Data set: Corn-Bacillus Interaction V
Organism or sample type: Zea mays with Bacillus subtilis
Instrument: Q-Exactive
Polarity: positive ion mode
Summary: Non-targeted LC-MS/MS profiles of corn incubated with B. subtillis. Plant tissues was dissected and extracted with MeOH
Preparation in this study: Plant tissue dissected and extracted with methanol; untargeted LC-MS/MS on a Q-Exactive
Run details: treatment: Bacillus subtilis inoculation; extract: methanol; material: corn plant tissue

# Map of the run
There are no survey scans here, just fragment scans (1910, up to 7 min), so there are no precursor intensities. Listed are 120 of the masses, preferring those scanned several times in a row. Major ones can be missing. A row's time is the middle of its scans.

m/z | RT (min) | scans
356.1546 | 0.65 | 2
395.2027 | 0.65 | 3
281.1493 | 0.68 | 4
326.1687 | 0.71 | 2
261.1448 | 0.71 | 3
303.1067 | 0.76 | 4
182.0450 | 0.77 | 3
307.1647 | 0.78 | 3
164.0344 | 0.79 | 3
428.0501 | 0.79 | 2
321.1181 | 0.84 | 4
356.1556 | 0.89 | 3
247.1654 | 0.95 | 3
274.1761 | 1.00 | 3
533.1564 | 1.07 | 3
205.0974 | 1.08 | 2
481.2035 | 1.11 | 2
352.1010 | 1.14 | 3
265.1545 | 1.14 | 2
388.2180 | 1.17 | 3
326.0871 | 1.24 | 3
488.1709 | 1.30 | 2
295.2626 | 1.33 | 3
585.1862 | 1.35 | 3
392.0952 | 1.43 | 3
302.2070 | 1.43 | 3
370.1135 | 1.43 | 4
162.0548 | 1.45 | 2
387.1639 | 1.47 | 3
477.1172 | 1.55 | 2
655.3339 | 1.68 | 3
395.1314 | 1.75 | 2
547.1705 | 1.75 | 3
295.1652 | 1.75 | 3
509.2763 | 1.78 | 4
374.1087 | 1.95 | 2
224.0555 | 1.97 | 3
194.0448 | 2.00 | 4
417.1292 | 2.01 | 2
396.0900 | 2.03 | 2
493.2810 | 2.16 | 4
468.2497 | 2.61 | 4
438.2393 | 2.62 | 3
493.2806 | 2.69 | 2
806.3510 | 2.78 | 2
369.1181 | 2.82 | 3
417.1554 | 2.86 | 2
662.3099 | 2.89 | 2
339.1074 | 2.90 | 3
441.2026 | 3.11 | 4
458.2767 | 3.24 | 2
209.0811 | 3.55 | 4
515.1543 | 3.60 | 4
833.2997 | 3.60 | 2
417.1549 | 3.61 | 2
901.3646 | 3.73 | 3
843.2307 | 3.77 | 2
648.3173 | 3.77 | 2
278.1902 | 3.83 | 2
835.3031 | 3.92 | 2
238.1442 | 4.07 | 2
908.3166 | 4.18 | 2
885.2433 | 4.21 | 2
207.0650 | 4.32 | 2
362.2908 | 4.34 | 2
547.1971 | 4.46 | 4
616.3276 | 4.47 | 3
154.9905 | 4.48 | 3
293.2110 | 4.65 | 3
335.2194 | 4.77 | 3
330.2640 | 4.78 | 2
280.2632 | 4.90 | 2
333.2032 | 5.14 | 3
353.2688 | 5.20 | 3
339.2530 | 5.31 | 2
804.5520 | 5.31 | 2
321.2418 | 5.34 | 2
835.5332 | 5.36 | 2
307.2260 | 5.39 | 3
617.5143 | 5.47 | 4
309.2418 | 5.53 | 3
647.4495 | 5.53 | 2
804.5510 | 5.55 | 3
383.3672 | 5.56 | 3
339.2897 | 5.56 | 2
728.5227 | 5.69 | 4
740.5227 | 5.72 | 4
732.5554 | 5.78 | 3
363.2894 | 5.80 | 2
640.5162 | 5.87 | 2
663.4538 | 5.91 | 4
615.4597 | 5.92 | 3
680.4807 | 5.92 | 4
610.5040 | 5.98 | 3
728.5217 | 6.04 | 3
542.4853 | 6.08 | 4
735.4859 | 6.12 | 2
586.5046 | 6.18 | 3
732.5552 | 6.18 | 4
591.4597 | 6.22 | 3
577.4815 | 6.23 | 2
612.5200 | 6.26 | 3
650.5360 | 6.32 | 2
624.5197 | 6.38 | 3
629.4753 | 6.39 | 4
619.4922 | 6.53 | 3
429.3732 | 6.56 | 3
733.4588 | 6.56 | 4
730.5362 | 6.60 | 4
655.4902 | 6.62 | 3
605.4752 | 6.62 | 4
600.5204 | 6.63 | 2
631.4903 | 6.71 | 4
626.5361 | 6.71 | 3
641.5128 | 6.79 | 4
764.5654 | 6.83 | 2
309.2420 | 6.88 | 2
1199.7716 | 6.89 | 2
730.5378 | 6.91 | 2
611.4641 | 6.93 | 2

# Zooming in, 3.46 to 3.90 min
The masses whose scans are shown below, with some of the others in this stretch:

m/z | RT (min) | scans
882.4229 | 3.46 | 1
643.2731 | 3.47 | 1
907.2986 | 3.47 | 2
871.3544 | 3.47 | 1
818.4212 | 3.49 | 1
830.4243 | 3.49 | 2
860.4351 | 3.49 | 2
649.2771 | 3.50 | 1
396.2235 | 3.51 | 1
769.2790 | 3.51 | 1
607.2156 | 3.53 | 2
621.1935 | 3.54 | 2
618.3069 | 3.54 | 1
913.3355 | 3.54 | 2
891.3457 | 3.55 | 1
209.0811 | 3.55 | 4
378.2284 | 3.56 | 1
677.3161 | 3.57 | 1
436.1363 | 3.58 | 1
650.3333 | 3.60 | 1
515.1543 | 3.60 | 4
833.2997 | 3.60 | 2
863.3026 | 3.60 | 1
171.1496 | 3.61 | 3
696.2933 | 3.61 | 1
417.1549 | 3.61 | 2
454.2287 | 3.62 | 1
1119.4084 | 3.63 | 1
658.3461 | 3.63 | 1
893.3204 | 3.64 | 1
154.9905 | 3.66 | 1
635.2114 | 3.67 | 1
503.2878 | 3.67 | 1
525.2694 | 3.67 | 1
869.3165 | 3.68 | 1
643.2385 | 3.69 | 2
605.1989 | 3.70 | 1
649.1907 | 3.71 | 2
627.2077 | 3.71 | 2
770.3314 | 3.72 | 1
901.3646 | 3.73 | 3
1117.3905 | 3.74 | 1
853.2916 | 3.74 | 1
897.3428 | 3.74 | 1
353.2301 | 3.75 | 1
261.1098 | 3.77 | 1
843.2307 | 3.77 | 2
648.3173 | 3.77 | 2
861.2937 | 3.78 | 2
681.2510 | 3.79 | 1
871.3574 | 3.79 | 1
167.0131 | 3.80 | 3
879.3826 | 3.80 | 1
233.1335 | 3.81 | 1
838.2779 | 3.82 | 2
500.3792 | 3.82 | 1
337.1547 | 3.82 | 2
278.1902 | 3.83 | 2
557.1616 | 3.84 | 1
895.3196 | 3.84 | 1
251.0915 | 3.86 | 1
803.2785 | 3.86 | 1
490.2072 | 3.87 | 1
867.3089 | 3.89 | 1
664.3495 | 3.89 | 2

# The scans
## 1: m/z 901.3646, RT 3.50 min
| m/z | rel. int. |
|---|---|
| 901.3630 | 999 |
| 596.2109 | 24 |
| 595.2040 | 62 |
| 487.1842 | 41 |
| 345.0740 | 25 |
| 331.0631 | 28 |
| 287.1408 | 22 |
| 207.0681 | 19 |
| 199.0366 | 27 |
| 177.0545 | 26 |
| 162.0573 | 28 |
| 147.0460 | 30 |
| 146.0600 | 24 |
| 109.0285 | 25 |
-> Tentative composition C48H54N4NaO12+. This ion alone may not settle the call.
Annotated peaks: m/z 109.0285 C6H5O2+ | m/z 146.0600 C9H8NO+ | m/z 177.0545 C10H9O3+ | m/z 199.0366 C10H8NaO3+ | m/z 207.0681 C14H9NO+• | m/z 901.3630 C48H54N4NaO12+ (precursor)

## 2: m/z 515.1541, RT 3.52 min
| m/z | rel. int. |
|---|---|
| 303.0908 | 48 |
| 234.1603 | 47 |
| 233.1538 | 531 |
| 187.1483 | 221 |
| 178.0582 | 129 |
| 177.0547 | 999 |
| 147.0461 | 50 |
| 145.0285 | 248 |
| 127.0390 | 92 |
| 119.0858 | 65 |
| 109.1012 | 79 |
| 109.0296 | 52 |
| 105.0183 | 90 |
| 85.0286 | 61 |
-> Likely formula C26H26O11 ([M+H]+, ion C26H27O11+).
Annotated peaks: m/z 85.0286 C4H5O2+ | m/z 105.0183 C3H5O4+ | m/z 109.1012 C8H13+ | m/z 119.0858 C9H11+ | m/z 127.0390 C6H7O3+ | m/z 145.0285 C9H5O2+ | m/z 177.0547 C10H9O3+ | m/z 187.1483 C14H19+ | m/z 233.1538 C15H21O2+

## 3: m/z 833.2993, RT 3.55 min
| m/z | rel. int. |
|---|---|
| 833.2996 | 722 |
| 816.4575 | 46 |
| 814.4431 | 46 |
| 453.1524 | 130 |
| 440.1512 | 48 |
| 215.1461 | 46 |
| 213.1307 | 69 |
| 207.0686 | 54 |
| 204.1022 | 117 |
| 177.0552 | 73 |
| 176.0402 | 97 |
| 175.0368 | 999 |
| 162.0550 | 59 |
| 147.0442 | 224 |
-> Likely formula C42H50O16 ([M+Na]+, ion C42H50NaO16+). This scan alone may not settle the call.
Structure candidates for C42H50O16 [M+Na]+, most likely first: 0.16 COc1cc(C(O)C(CO)Oc2c(OC)cc(C3OCC4C(c5cc(OC)c(OC(CO)C(O)c6ccc(O)c(OC)c6)c(OC)c5)OCC34)cc2OC)ccc1O | 0.04 COc1cc(C(O)C(CO)Oc2ccc(C(O)C(CO)Oc3c(OC)cc(C4OCC5C(c6cc(OC)c(O)c(OC)c6)OCC45)cc3OC)cc2OC)ccc1O | 0.03 COc1cc(C(O)C(CO)Oc2c(OC)cc(C(O)C(CO)Oc3c(OC)cc(C4Oc5c(OC)cc(C=CCO)cc5C4CO)cc3OC)cc2OC)ccc1O | 0.03 COc1cc(C(O)C(CO)Oc2c(OC)cc(C3OCC4C(c5cc(OC)c(OC(CO)C(O)c6cccc(O)c6OC)c(OC)c5)OCC34)cc2OC)ccc1O | 0.74 other
Annotated peaks: m/z 147.0442 C9H7O2+ | m/z 175.0368 C8H8NaO3+ | m/z 177.0552 C10H9O3+ | m/z 833.2996 C42H50NaO16+ (precursor)

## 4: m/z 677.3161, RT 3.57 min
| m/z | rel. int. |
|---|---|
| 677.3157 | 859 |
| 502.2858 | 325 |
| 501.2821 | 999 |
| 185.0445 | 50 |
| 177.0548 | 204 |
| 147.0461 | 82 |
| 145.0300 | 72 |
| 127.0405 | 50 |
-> Tentative composition C33H50NaO13+.
Annotated peaks: m/z 177.0548 C10H9O3+ | m/z 185.0445 C8H9O5+ | m/z 501.2821 C27H42NaO7+ (loss of C6H8O6) | m/z 677.3157 C33H50NaO13+ (precursor)

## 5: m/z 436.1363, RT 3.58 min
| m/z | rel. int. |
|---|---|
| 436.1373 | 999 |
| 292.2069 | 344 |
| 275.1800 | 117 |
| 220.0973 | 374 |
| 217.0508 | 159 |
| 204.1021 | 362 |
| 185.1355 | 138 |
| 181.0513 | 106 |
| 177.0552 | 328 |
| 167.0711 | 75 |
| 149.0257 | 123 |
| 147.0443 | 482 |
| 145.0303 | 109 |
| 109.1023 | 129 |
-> Fragments with one fitting formula: 109.1023 C8H13+.

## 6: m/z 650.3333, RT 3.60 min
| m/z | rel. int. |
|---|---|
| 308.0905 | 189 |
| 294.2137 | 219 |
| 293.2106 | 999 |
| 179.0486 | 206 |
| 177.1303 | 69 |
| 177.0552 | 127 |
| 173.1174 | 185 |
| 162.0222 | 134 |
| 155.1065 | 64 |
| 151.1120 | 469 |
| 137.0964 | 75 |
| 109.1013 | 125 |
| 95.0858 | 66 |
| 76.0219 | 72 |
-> Fragments with one fitting formula: 109.1013 C8H13+, 95.0858 C7H11+.

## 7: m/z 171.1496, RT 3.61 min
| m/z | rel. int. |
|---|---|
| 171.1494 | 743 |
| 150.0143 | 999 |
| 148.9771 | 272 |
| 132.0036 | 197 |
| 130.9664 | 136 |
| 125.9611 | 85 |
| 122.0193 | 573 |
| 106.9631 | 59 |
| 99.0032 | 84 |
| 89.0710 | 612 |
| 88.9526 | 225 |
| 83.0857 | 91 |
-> Tentative composition C9H19N2O+. This spectrum alone may not be enough to confirm it. Much of the strong signal is not assigned to this ion.

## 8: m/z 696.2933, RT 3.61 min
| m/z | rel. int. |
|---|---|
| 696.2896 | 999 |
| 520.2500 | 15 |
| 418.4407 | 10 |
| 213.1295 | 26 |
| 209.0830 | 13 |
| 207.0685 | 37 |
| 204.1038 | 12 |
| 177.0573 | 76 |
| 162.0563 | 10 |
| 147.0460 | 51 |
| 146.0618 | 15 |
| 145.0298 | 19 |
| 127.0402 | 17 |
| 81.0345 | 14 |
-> Likely formula C37H43N3O9 ([M+Na]+, ion C37H43N3NaO9+). This scan alone may not settle the call.
Structure candidates for C37H43N3O9 [M+Na]+, most likely first: 0.34 N(1),N(5),N(10)-triferuloyl spermidine, COc1cc(C=CC(=O)NCCCCN(CCCNC(=O)C=Cc2ccc(O)c(OC)c2)C(=O)C=Cc2ccc(O)c(OC)c2)ccc1O | 0.66 other
Annotated peaks: m/z 81.0345 C5H5O+ | m/z 127.0402 C7H6NNa+• | m/z 177.0573 C13H7N+• | m/z 207.0685 C14H9NO+• | m/z 209.0830 C14H11NO+• | m/z 696.2896 C37H43N3NaO9+ (precursor)

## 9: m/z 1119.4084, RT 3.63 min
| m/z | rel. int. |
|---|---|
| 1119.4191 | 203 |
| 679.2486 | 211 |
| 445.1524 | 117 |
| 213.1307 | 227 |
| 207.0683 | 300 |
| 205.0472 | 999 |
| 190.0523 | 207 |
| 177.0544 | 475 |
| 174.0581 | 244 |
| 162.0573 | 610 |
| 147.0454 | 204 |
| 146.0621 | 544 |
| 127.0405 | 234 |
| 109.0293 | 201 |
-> Fragments with one fitting formula: 109.0293 C6H5O2+.

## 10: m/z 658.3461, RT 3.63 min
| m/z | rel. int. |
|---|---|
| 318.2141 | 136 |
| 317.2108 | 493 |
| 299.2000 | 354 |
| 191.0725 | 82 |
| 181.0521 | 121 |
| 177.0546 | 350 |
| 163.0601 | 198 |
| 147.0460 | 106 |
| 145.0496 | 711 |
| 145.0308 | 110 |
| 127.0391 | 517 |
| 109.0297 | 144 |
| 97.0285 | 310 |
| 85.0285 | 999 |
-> Likely formula C32H48O13 ([M+NH4]+, ion C32H52NO13+).
Annotated peaks: m/z 85.0285 C4H5O2+ | m/z 97.0285 C5H5O2+ | m/z 127.0391 C6H7O3+ | m/z 145.0496 C6H9O4+ | m/z 163.0601 C6H11O5+ | m/z 177.0546 C10H9O3+ | m/z 181.0521 C12H7NO+• | m/z 299.2000 C20H27O2+ | m/z 317.2108 C20H29O3+

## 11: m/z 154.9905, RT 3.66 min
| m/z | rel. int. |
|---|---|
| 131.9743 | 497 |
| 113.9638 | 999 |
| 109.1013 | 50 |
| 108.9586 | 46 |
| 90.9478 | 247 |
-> Probably not a sample metabolite as such: iron adduct ion, FeC4H7N2O+.

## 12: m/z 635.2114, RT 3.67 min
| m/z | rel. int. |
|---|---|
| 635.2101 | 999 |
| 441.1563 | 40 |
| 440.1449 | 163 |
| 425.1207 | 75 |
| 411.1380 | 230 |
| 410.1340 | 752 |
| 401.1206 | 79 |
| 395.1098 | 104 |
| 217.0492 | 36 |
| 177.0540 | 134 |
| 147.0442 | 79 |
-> Likely formula C32H36O12 ([M+Na]+, ion C32H36NaO12+).
Annotated peaks: m/z 147.0442 C9H7O2+ | m/z 177.0540 C10H9O3+ | m/z 217.0492 C12H9O4+ | m/z 395.1098 C20H20NaO7+ | m/z 441.1563 C24H25O8+ (loss of C8H11NaO4) | m/z 635.2101 C32H36NaO12+ (precursor)

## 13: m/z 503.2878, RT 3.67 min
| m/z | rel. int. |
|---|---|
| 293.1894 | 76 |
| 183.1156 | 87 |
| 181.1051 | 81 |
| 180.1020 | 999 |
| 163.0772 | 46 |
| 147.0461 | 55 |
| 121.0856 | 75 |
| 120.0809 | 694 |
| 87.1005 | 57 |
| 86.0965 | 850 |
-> Fragments with one fitting formula: 120.0809 C8H10N+, 86.0965 C5H12N+. Possible markers: 120.0809 (phenylalanine immonium), 86.0965 (leucine or isoleucine immonium).

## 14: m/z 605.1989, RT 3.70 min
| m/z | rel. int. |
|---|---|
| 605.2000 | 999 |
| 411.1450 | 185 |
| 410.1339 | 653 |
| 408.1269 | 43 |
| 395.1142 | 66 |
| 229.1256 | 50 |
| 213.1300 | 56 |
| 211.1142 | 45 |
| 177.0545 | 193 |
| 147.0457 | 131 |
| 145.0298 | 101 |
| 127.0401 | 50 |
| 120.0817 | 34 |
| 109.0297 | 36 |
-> Tentative composition C31H34NaO11+.
Structure candidates for C31H34O11 [M+Na]+, most likely first: 0.34 buddlenol A, COc1cc(C(O)C(CO)Oc2c(OC)cc(C3Oc4c(OC)cc(C=CC=O)cc4C3CO)cc2OC)ccc1O | 0.66 other
Annotated peaks: m/z 127.0401 C6H7O3+ | m/z 177.0545 C10H9O3+ | m/z 395.1142 C22H19O7+ | m/z 411.1450 C23H23O7+ (loss of C8H11NaO4) | m/z 605.2000 C31H34NaO11+ (precursor)

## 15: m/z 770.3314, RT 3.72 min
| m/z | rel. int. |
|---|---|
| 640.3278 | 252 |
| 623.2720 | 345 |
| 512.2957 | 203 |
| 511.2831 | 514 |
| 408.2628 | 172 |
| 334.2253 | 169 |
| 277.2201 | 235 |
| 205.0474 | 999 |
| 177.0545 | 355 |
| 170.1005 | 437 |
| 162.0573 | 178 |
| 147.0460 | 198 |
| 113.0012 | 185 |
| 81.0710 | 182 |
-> Fragments with one fitting formula: 81.0710 C6H9+.

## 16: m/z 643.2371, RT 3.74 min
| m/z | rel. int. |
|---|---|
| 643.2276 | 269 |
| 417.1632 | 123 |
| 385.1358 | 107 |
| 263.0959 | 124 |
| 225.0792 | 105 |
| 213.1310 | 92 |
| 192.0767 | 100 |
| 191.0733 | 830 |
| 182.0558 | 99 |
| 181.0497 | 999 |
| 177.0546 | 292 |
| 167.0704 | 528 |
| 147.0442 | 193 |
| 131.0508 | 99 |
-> Likely formula C33H38O13 ([M+H]+, ion C33H39O13+).
Annotated peaks: m/z 147.0442 C9H7O2+ | m/z 167.0704 C9H11O3+ | m/z 177.0546 C10H9O3+ | m/z 181.0497 C9H9O4+ | m/z 385.1358 C14H25O12+ | m/z 417.1632 C15H29O13+

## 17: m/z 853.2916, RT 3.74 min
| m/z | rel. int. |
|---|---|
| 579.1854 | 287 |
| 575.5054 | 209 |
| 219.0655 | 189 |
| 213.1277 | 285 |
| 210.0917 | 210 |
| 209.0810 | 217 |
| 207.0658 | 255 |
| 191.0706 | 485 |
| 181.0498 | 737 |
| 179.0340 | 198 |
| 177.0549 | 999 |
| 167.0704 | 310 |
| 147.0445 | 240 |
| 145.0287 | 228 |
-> Unknown.

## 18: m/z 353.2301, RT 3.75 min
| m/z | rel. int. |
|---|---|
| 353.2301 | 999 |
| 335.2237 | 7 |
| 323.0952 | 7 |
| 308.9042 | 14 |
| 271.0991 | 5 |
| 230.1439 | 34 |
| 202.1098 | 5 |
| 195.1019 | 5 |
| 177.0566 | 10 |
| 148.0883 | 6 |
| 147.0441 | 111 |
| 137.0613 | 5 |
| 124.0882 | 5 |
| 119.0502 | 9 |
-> Tentative composition C20H33O5+. This scan alone may not settle the call.
Annotated peaks: m/z 119.0502 C8H7O+ | m/z 147.0441 C9H7O2+ | m/z 195.1019 C11H15O3+ (loss of C9H18O2) | m/z 335.2237 C20H31O4+ (loss of H2O) | m/z 353.2301 C20H33O5+ (precursor)

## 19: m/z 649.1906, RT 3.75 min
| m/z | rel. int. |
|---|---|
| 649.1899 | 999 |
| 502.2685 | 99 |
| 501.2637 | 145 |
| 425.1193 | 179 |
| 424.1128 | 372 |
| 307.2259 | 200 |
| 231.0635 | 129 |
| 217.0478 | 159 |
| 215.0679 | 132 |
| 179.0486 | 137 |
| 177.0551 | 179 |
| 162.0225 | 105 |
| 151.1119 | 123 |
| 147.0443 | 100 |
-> Tentative composition C32H34NaO13+.
Annotated peaks: m/z 147.0443 C9H7O2+ | m/z 151.1119 C10H15O+ | m/z 177.0551 C10H9O3+ | m/z 179.0486 C13H7O+ | m/z 215.0679 C11H12NaO3+ | m/z 217.0478 C10H10NaO4+ | m/z 231.0635 C11H12NaO4+ | m/z 425.1193 C21H22NaO8+ | m/z 649.1899 C32H34NaO13+ (precursor)

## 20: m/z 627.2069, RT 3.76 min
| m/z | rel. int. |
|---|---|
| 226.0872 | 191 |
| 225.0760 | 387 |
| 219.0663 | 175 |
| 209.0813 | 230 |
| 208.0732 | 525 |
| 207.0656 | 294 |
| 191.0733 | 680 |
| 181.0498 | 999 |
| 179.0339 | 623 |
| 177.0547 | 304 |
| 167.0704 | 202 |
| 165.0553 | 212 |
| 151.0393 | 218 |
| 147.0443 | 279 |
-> Likely formula C32H34O13 ([M+H]+, ion C32H35O13+).
Annotated peaks: m/z 147.0443 C9H7O2+ | m/z 151.0393 C8H7O3+ | m/z 165.0553 C9H9O3+ | m/z 167.0704 C9H11O3+ | m/z 177.0547 C10H9O3+ | m/z 179.0339 C9H7O4+ | m/z 181.0498 C9H9O4+ | m/z 207.0656 C11H11O4+ | m/z 208.0732 C11H12O4+• | m/z 209.0813 C11H13O4+ | m/z 219.0663 C12H11O4+ | m/z 225.0760 C11H13O5+

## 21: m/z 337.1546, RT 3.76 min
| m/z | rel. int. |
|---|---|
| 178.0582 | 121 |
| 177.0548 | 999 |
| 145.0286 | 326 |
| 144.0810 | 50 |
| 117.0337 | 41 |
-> [M+H]+ of C20H20N2O3, probably COc1cc(C=CC(=O)NCCc2c[nH]c3ccccc23)ccc1O.
Structure candidates for C20H20N2O3 [M+H]+, most likely first: 0.76 COc1cc(C=CC(=O)NCCc2c[nH]c3ccccc23)ccc1O | 0.24 other
Annotated peaks: m/z 117.0337 C8H5O+ | m/z 144.0810 C10H10N+ (piece *CCc1c[nH]c2ccccc12) | m/z 145.0286 C9H5O2+ (loss of C11H16N2O) | m/z 177.0548 C10H9O3+ feruloyl acylium

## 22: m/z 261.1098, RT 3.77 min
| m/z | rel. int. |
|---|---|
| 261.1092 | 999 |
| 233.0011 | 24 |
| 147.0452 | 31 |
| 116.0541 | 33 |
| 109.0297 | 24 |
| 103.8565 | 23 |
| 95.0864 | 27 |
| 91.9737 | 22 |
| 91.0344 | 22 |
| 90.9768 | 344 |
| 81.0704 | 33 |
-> Tentative composition C13H18NaO4+. This scan alone may not settle the call.

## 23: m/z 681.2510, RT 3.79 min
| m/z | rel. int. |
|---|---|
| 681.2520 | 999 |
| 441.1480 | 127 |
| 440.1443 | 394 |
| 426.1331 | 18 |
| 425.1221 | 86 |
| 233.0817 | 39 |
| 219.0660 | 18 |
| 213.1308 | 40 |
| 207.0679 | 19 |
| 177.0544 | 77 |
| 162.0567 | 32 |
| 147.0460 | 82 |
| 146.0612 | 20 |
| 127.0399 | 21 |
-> [M+Na]+ of C34H42O13; a weak lead is COc1cc(C(OC)C(CO)Oc2c(OC)cc(C3OCC4C(c5cc(OC)c(O)c(OC)c5)OCC34)cc2OC)cc(OC)c1O or something close to it. Class: Furanoid lignans.
Structure candidates for C34H42O13 [M+Na]+, most likely first: 0.34 COc1cc(C(OC)C(CO)Oc2c(OC)cc(C3OCC4C(c5cc(OC)c(O)c(OC)c5)OCC34)cc2OC)cc(OC)c1O | 0.66 other
Annotated peaks: m/z 127.0399 C6H7O3+ | m/z 177.0544 C10H9O3+ | m/z 219.0660 C12H11O4+ | m/z 233.0817 C13H13O4+ | m/z 681.2520 C34H42NaO13+ (precursor)

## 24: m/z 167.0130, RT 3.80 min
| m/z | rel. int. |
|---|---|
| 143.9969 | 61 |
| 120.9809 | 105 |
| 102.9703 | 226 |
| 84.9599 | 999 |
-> Reads as inorganic or metal-containing ion.

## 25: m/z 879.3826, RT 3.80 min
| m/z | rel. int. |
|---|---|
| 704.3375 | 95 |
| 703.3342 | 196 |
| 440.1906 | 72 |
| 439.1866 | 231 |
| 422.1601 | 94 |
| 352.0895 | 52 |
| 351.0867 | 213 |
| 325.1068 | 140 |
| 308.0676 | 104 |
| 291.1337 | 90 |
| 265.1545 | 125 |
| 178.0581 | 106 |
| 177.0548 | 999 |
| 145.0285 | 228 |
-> Likely formula C48H54N4O12 ([M+H]+, ion C48H55N4O12+).
Annotated peaks: m/z 145.0285 C9H5O2+ | m/z 177.0548 C10H9O3+ | m/z 265.1545 C14H21N2O3+ | m/z 291.1337 C15H19N2O4+ | m/z 308.0676 C16H10N3O4+ | m/z 422.1601 C24H24NO6+ | m/z 439.1866 C24H27N2O6+

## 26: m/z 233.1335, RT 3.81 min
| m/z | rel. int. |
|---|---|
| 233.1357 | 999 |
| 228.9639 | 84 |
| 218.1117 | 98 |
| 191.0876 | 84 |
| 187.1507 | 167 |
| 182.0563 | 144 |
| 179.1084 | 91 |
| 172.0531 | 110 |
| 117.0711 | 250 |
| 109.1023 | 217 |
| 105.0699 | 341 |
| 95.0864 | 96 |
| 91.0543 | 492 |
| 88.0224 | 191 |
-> The ion at 117.0711 would be the monomer if this is a proton-bound dimer. Precursor loses C3H6 to 191.0876. Fragments with one fitting formula: 109.1023 C8H13+, 95.0864 C7H11+.

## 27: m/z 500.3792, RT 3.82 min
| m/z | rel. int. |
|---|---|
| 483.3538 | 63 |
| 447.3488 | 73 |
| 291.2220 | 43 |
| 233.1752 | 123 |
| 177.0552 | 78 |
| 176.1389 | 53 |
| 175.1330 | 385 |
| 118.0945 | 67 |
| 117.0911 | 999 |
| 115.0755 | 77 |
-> [M+NH4]+ of C24H50O9, probably PPG (8), CC(O)COC(C)COC(C)COC(C)COC(C)COC(C)COC(C)COC(C)CO.
Structure candidates for C24H50O9 [M+NH4]+, most likely first: 0.76 PPG (8), CC(O)COC(C)COC(C)COC(C)COC(C)COC(C)COC(C)COC(C)CO | 0.05 OCCCOCCCOCCCOCCCOCCCOCCCOCCCOCCCO | 0.04 CC(O)COC(C)COC(C)COC(C)COCC(C)OCC(C)OCC(C)OCC(C)O | 0.15 other
Annotated peaks: m/z 115.0755 C6H11O2+ | m/z 117.0911 C6H13O2+ | m/z 175.1330 C9H19O3+ | m/z 177.0552 C10H9O3+ | m/z 233.1752 C12H25O4+ | m/z 483.3538 C24H51O9+ (loss of NH3)

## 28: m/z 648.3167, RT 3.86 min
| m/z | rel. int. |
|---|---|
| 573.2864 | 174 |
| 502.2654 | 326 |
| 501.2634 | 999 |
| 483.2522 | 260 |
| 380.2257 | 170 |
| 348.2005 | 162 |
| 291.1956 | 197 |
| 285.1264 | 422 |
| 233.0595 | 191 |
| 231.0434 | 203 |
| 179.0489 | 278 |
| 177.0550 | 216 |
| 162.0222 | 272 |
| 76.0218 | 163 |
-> Precursor loses C2H5NO2 to 573.2864.

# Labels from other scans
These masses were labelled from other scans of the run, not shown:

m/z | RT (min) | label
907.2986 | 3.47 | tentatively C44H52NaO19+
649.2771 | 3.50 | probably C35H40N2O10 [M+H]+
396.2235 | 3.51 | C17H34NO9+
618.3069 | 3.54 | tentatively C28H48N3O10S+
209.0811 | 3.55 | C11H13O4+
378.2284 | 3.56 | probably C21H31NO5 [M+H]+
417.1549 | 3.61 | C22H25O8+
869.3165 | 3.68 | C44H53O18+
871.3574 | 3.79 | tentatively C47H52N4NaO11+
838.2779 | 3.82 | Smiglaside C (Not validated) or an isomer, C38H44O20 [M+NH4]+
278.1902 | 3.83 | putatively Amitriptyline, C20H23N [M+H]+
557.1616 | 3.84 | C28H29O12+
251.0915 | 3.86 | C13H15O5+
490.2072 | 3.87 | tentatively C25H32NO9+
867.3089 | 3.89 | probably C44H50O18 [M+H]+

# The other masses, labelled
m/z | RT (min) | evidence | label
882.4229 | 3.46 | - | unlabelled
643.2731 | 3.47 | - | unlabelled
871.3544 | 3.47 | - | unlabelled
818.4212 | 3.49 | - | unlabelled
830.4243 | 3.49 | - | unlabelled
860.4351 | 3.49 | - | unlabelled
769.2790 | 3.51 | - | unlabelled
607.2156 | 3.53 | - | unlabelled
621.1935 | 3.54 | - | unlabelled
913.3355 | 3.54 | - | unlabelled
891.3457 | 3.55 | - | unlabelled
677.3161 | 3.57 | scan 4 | tentatively C33H50NaO13+
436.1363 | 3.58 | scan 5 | unlabelled
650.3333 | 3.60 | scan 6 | unlabelled
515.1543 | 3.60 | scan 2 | probably C26H26O11 [M+H]+
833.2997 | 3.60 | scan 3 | probably C42H50O16 [M+Na]+
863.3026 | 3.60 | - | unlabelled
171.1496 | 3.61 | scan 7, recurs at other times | tentatively C9H19N2O+ (the spectrum may be mixed) (perhaps background, or a peak's tail)
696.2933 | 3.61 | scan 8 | probably C37H43N3O9 [M+Na]+
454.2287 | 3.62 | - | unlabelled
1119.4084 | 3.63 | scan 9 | unlabelled
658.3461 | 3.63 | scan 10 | probably C32H48O13 [M+NH4]+
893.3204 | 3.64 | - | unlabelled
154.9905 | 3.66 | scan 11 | probably an iron adduct ion
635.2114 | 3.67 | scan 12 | probably C32H36O12 [M+Na]+
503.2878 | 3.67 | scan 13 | unlabelled
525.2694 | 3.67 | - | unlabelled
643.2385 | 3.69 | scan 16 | probably C33H38O13 [M+H]+
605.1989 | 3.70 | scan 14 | tentatively C31H34NaO11+
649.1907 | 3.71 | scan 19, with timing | probably [M+Na]+ of the molecule that gives 627.2077 (C32H34O13)
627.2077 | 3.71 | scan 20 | probably C32H34O13 [M+H]+
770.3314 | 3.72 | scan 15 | unlabelled
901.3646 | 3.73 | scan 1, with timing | probably [M+Na]+ of the molecule that gives 879.3826 (C48H54N4O12)
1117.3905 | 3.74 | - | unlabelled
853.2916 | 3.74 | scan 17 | unlabelled
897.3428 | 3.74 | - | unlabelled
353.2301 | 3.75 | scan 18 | tentatively C20H33O5+
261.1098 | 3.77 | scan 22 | tentatively C13H18NaO4+
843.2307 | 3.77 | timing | probably [M+Na]+ of the molecule that gives 838.2779 (Smiglaside C (Not validated) or an isomer)
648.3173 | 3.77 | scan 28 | unlabelled
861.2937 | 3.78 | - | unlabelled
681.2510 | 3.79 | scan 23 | tentatively COc1cc(C(OC)C(CO)Oc2c(OC)cc(C3OCC4C(c5cc(OC)c(O)c(OC)c5)OCC34)cc2OC)cc(OC)c1O or an isomer, C34H42O13 [M+Na]+
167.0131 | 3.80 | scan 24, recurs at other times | probably an inorganic or metal-containing ion (perhaps background, or a peak's tail)
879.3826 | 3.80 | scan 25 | probably C48H54N4O12 [M+H]+
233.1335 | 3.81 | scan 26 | unlabelled
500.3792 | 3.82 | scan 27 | likely PPG (8), C24H50O9 [M+NH4]+, usually a lab contaminant
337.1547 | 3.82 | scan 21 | likely COc1cc(C=CC(=O)NCCc2c[nH]c3ccccc23)ccc1O, C20H20N2O3 [M+H]+
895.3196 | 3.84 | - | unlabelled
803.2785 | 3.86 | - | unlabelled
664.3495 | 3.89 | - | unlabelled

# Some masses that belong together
- At 3.71 min, 2 masses probably come from one molecule, C32H34O13: 627.2077 [M+H]+ and 649.1907 [M+Na]+.
- At 3.80 min, 2 masses probably come from one molecule, C48H54N4O12: 879.3826 [M+H]+ and 901.3646 [M+Na]+.
- At 3.82 min, 2 masses probably come from one molecule, Smiglaside C (Not validated) or an isomer (C38H44O20): 838.2779 [M+NH4]+ and 843.2307 [M+Na]+.